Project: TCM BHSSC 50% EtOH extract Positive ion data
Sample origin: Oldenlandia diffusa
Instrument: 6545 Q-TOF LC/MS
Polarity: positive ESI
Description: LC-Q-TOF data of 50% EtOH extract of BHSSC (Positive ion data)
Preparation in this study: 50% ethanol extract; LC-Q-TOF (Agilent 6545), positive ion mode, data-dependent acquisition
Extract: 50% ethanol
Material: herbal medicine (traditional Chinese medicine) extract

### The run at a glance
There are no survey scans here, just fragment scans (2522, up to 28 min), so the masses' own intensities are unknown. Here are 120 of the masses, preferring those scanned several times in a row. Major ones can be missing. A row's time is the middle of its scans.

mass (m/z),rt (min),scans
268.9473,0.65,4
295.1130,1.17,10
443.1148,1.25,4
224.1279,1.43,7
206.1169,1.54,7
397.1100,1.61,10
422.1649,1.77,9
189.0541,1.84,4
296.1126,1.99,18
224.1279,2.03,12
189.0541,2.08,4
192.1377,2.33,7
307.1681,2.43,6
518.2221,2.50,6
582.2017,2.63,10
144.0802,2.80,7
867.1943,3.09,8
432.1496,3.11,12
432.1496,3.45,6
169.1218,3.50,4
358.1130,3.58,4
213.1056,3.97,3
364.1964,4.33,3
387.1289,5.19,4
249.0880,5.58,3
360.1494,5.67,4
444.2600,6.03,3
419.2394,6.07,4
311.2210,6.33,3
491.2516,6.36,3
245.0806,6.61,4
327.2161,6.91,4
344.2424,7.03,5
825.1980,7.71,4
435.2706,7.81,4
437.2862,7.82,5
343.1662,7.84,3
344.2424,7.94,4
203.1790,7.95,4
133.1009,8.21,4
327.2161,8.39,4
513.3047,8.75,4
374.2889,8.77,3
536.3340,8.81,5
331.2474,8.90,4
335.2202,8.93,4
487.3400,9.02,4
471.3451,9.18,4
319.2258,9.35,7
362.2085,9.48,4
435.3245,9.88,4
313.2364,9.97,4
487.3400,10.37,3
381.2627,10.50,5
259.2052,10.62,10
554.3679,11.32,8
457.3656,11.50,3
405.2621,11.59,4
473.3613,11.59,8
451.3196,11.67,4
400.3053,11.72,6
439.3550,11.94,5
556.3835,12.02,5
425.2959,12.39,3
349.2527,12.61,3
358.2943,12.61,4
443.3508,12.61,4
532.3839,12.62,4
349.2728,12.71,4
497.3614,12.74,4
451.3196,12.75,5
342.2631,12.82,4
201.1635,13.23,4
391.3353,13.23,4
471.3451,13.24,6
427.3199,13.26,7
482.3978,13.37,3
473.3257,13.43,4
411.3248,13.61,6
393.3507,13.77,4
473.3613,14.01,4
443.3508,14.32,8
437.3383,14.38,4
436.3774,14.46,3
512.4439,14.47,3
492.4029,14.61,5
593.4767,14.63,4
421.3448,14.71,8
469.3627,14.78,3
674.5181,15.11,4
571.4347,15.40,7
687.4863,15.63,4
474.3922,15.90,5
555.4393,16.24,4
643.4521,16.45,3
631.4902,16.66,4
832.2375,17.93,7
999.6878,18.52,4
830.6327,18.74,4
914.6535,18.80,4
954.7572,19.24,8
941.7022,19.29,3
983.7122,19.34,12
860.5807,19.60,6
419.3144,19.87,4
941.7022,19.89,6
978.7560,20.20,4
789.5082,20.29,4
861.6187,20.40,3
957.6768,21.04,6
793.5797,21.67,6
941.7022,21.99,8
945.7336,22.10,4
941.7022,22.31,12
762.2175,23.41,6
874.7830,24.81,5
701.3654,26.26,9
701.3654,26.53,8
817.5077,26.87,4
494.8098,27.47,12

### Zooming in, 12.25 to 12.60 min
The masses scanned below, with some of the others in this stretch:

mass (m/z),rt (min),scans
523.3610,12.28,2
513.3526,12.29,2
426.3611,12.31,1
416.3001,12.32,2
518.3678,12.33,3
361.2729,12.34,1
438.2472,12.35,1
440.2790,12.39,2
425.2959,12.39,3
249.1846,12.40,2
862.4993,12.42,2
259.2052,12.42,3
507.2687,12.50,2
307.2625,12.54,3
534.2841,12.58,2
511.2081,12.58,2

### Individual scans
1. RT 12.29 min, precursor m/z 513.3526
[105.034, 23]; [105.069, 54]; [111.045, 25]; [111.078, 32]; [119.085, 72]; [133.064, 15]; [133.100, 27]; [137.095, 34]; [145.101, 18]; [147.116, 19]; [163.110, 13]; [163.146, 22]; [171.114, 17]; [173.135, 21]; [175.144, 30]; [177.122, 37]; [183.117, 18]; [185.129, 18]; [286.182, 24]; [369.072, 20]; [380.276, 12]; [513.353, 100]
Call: By mass alone: 145.101 C11H13+, 119.085 C9H11+, 105.069 C8H9+. No confident formula. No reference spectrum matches.

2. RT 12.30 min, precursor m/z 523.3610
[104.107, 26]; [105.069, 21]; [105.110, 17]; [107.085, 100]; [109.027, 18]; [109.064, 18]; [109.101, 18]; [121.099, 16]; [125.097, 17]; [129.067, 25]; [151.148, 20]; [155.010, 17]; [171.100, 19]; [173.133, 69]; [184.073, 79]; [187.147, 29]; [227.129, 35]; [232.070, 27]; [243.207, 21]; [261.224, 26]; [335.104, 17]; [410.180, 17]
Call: By mass alone: 173.133 C13H17+, 151.148 C11H19+, 125.097 C8H13O+, 109.101 C8H13+, 107.085 C8H11+, 105.069 C8H9+, 104.107 C5H14NO+. Often a marker: 104.107 (choline); isomers are possible. No confident formula. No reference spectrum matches.

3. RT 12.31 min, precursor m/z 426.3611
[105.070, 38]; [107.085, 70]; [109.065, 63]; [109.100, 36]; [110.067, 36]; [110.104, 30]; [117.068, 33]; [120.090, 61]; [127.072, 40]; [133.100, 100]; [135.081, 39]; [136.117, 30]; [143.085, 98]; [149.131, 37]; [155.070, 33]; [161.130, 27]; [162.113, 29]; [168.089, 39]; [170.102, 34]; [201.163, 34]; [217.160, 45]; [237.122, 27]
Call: By mass alone: 105.070 C8H9+. Candidate ion formulas, none certain: C25H48NO4+, score 0.14. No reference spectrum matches.

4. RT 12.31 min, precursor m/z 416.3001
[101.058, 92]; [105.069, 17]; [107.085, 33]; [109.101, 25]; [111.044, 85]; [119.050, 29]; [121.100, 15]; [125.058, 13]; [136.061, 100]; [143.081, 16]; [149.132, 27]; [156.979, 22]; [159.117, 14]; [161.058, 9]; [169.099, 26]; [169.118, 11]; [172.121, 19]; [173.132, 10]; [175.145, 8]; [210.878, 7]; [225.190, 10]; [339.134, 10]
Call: Best ion formula, uncertain: C22H42NO6+. The call may need more than this one scan.
Annotated peaks: m/z 101.058 C5H9O2+; m/z 105.069 C8H9+; m/z 107.085 C8H11+; m/z 109.101 C8H13+; m/z 111.044 C6H7O2+; m/z 119.050 C8H7O+; m/z 149.132 C11H17+; m/z 159.117 C12H15+; m/z 161.058 C10H9O2+; m/z 173.132 C13H17+

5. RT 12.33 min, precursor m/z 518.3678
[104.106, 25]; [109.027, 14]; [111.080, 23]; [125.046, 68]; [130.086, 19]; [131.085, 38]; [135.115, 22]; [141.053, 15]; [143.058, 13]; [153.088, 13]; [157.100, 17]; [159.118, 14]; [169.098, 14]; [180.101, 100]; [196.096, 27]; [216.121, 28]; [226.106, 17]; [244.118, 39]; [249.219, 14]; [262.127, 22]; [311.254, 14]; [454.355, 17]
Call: By mass alone: 131.085 C10H11+, 104.106 C5H14NO+. Often a marker: 104.106 (choline); isomers are possible. No confident formula. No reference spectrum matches.

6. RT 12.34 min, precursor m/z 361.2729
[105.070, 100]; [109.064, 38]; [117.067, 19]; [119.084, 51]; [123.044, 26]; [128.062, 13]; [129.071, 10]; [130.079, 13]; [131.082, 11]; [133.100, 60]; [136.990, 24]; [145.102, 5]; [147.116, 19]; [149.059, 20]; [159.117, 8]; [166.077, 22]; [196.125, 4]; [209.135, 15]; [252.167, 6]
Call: Best ion formula, uncertain: C23H37O3+.
Annotated peaks: m/z 105.070 C8H9+; m/z 109.064 C7H9O+; m/z 119.084 C9H11+; m/z 123.044 C7H7O2+; m/z 147.116 C11H15+; m/z 149.059 C9H9O2+; m/z 159.117 C12H15+

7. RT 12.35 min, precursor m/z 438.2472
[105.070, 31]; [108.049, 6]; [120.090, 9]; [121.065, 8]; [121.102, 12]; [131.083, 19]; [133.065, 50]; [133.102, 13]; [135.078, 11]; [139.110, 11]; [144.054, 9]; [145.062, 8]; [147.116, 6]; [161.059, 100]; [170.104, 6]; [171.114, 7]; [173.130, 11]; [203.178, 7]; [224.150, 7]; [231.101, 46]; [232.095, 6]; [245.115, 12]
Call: Best ion formula, uncertain: C23H36NO7+.
Annotated peaks: m/z 105.070 C8H9+; m/z 121.065 C8H9O+; m/z 133.065 C9H9O+; m/z 139.110 C9H15O+; m/z 147.116 C11H15+; m/z 161.059 C10H9O2+; m/z 203.178 C15H23+; m/z 224.150 C9H22NO5+; m/z 231.101 C14H15O3+; m/z 232.095 C13H14NO3+; m/z 245.115 C15H17O3+ loss of C8H19NO4

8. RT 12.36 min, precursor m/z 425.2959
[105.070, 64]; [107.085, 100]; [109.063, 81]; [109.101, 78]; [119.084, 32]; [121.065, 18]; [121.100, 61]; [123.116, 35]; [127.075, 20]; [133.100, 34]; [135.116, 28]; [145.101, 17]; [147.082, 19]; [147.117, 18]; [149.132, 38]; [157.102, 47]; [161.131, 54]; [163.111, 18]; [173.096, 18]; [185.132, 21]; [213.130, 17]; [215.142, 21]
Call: By mass alone: 147.117 C11H15+, 145.101 C11H13+, 123.116 C9H15+, 109.101 C8H13+, 107.085 C8H11+, 105.070 C8H9+. No confident formula. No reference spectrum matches.

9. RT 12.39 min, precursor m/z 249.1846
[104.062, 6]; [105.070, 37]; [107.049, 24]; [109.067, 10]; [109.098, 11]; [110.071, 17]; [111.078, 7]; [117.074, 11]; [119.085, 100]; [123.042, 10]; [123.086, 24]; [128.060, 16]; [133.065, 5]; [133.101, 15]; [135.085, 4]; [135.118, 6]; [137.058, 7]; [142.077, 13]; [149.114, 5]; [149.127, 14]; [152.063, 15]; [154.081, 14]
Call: Best ion formula, uncertain: C16H25O2+.
Annotated peaks: m/z 105.070 C8H9+ loss of C8H16O2; m/z 107.049 C7H7O+ loss of C9H18O; m/z 119.085 C9H11+ loss of C7H14O2; m/z 133.065 C9H9O+ loss of C7H16O; m/z 137.058 C8H9O2+ loss of C8H16

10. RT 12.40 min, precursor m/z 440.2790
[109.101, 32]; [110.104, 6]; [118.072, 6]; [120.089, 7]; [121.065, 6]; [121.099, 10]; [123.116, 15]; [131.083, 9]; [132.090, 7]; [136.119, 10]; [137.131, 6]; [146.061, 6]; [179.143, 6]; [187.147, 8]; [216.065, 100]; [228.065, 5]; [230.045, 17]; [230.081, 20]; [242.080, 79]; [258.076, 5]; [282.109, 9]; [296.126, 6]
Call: Likely formula C27H37NO4 ([M+H]+, ion C27H38NO4+).
Chance of each structure for C27H37NO4 [M+H]+: N-demethylsambutoxin, CCC(C)CC(C)C=C(C)C1OC(c2c(O)c(-c3ccc(O)cc3)c[nH]c2=O)CCC1C, p=0.17; not listed, p=0.83
Annotated peaks: m/z 109.101 C8H13+; m/z 121.065 C8H9O+; m/z 123.116 C9H15+; m/z 137.131 C10H17+; m/z 146.061 C9H8NO+; m/z 179.143 C12H19O+; m/z 187.147 C14H19+; m/z 216.065 C12H10NO3+; m/z 228.065 C13H10NO3+; m/z 230.045 C12H8NO4+; m/z 230.081 C13H12NO3+; m/z 242.080 C14H12NO3+ loss of C13H26O; m/z 258.076 C14H12NO4+ loss of C13H26; m/z 282.109 C17H16NO3+ loss of C10H22O; m/z 296.126 C18H18NO3+ loss of C9H20O

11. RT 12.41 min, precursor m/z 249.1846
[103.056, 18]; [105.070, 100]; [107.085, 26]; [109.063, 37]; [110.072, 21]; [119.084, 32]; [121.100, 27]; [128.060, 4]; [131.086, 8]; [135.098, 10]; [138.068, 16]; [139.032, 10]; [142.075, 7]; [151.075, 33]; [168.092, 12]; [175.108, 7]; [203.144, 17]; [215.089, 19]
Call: Likely formula C16H24O2 ([M+H]+, ion C16H25O2+).
Annotated peaks: m/z 105.070 C8H9+ loss of C8H16O2; m/z 107.085 C8H11+ loss of C8H14O2; m/z 119.084 C9H11+ loss of C7H14O2; m/z 131.086 C10H11+ loss of C6H14O2; m/z 151.075 C9H11O2+ loss of C7H14; m/z 203.144 C14H19O+ loss of C2H6O

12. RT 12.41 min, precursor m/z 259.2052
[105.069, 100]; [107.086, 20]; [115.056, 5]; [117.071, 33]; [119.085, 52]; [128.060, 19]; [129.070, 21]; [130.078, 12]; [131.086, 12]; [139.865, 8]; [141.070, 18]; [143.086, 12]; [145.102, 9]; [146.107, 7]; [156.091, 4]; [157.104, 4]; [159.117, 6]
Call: The ion is C18H27O+.
Annotated peaks: m/z 105.069 C8H9+ loss of C10H18O; m/z 107.086 C8H11+ loss of C10H16O; m/z 119.085 C9H11+ loss of C9H16O; m/z 129.070 C10H9+ loss of C8H18O; m/z 131.086 C10H11+ loss of C8H16O; m/z 141.070 C11H9+; m/z 143.086 C11H11+ loss of C7H16O; m/z 145.102 C11H13+ loss of C7H14O; m/z 159.117 C12H15+ loss of C6H12O

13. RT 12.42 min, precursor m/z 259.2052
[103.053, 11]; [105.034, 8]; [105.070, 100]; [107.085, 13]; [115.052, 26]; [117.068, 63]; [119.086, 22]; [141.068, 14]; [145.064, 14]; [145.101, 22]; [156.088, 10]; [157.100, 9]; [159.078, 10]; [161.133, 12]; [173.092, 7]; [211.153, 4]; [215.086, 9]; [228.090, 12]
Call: Best ion formula, uncertain: C18H27O+.
Annotated peaks: m/z 103.053 C8H7+ loss of C10H20O; m/z 105.034 C7H5O+ loss of C11H22; m/z 105.070 C8H9+ loss of C10H18O; m/z 107.085 C8H11+ loss of C10H16O; m/z 117.068 C9H9+ loss of C9H18O; m/z 119.086 C9H11+ loss of C9H16O; m/z 141.068 C11H9+; m/z 145.064 C10H9O+ loss of C8H18; m/z 145.101 C11H13+ loss of C7H14O; m/z 157.100 C12H13+ loss of C6H14O; m/z 161.133 C12H17+ loss of C6H10O

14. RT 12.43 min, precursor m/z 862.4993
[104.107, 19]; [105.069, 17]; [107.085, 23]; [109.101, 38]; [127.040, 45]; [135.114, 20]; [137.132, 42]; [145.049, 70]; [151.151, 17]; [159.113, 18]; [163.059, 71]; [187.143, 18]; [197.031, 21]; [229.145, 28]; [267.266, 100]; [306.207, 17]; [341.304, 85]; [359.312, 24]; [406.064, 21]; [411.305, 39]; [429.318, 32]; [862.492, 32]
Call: By mass alone: 109.101 C8H13+, 105.069 C8H9+, 104.107 C5H14NO+. Often a marker: 104.107 (choline); isomers are possible. No confident formula. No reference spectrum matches.

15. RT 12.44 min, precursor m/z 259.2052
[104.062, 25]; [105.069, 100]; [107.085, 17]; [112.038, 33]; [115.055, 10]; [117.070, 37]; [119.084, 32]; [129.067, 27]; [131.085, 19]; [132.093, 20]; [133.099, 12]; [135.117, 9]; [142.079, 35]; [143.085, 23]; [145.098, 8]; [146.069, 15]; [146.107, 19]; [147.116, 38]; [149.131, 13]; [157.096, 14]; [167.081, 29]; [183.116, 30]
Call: The ion is C18H27O+.
Chance of each structure: CC(C=CC=C(C)C1=C(C)CCCC1(C)C)=CC=O as [M+H]+, p=0.05; 19 norandrosterone, CC12CCC3C4CCC(O)CC4CCC3C1CCC2=O as [M+H-H2O]+, p=0.05; not listed, p=0.90
Annotated peaks: m/z 105.069 C8H9+ loss of C10H18O; m/z 107.085 C8H11+ loss of C10H16O; m/z 117.070 C9H9+ loss of C9H18O; m/z 119.084 C9H11+ loss of C9H16O; m/z 131.085 C10H11+ loss of C8H16O; m/z 135.117 C10H15+ loss of C8H12O; m/z 143.085 C11H11+ loss of C7H16O; m/z 147.116 C11H15+ loss of C7H12O; m/z 149.131 C11H17+ loss of C7H10O

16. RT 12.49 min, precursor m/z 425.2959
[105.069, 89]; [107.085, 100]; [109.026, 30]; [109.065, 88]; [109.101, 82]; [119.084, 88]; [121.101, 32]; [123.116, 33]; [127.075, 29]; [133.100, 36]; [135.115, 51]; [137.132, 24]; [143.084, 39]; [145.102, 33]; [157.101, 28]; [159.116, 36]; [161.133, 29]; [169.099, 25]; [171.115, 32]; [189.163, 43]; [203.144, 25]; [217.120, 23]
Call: By mass alone: 161.133 C12H17+, 157.101 C12H13+, 145.102 C11H13+, 137.132 C10H17+, 123.116 C9H15+, 109.101 C8H13+, 107.085 C8H11+, 105.069 C8H9+. No confident formula. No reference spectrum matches.

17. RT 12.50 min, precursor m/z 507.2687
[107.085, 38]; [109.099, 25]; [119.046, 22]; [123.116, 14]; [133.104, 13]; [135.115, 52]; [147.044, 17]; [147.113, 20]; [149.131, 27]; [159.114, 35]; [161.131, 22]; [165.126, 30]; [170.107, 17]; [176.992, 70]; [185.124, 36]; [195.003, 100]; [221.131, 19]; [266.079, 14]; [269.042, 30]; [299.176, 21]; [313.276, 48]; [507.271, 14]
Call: By mass alone: 107.085 C8H11+. Candidate ion formulas, none certain: C24H40N2NaO8+, score 0.09. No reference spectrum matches.

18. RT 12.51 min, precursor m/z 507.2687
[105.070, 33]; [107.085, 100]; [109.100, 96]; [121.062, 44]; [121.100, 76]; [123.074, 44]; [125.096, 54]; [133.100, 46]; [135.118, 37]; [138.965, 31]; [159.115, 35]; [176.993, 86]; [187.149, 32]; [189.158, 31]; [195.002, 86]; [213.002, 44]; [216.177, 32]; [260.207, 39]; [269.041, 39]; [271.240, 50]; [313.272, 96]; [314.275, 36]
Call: By mass alone: 135.118 C10H15+, 105.070 C8H9+. No confident formula. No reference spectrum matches.

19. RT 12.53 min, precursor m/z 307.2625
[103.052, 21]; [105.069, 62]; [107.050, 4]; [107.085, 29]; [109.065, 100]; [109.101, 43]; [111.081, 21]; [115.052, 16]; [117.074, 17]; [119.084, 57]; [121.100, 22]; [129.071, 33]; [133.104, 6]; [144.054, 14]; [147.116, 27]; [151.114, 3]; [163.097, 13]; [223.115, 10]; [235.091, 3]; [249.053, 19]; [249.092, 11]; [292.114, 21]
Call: Likely formula C20H34O2 ([M+H]+, ion C20H35O2+).
Chance of each structure for C20H34O2 [M+H]+: Plaunotol, CC(C)=CCCC(C)=CCCC(=CCCC(C)=CCO)CO, p=0.11; 3,7,11,15-tetramethylhexadeca-2,6,10,14-tetraene-1,12-diol, CC(C)=CCC(O)C(C)=CCCC(C)=CCCC(C)=CCO, p=0.05; CC(C)=CCCC(=CCCC(C)=CCCC(C)=CCO)CO, p=0.04; not listed, p=0.80
Annotated peaks: m/z 105.069 C8H9+; m/z 107.050 C7H7O+; m/z 107.085 C8H11+; m/z 109.065 C7H9O+ loss of C13H26O; m/z 109.101 C8H13+ loss of C12H22O2; m/z 111.081 C7H11O+ loss of C13H24O; m/z 119.084 C9H11+ loss of C11H24O2; m/z 129.071 C10H9+; m/z 147.116 C11H15+ loss of C9H20O2

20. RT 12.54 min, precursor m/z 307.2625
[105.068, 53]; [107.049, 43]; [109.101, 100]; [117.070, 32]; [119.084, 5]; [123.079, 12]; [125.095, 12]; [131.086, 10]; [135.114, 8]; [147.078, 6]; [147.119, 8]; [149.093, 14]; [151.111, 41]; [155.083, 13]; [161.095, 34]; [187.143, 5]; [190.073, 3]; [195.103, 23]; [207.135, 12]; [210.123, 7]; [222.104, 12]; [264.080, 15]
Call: Likely formula C20H34O2 ([M+H]+, ion C20H35O2+).
Annotated peaks: m/z 105.068 C8H9+; m/z 107.049 C7H7O+; m/z 109.101 C8H13+ loss of C12H22O2; m/z 117.070 C9H9+; m/z 119.084 C9H11+ loss of C11H24O2; m/z 123.079 C8H11O+ loss of C12H24O; m/z 125.095 C8H13O+ loss of C12H22O; m/z 131.086 C10H11+; m/z 151.111 C10H15O+ loss of C10H20O; m/z 161.095 C11H13O+

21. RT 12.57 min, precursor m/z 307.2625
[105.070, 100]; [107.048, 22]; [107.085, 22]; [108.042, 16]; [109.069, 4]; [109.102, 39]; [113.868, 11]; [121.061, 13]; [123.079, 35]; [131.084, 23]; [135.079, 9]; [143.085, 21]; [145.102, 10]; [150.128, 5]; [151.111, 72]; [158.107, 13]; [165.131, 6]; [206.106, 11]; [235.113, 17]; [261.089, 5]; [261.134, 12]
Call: Likely formula C20H34O2 ([M+H]+, ion C20H35O2+).
Annotated peaks: m/z 105.070 C8H9+; m/z 107.048 C7H7O+; m/z 107.085 C8H11+; m/z 123.079 C8H11O+ loss of C12H24O; m/z 131.084 C10H11+; m/z 135.079 C9H11O+ loss of C11H24O; m/z 143.085 C11H11+; m/z 145.102 C11H13+; m/z 151.111 C10H15O+ loss of C10H20O

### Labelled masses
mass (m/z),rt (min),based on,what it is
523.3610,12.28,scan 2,not assigned
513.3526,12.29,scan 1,not assigned
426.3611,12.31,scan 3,not assigned
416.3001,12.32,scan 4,tentatively C22H42NO6+
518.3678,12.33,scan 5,not assigned
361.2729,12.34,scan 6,tentatively C23H37O3+
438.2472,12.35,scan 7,tentatively C23H36NO7+
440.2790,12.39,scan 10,probably C27H37NO4 [M+H]+
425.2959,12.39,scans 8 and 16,not assigned
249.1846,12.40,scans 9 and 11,probably C16H24O2 [M+H]+
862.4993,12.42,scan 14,not assigned
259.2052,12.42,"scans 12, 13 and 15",C18H27O+
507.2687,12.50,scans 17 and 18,not assigned
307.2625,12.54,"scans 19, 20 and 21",probably C20H34O2 [M+H]+
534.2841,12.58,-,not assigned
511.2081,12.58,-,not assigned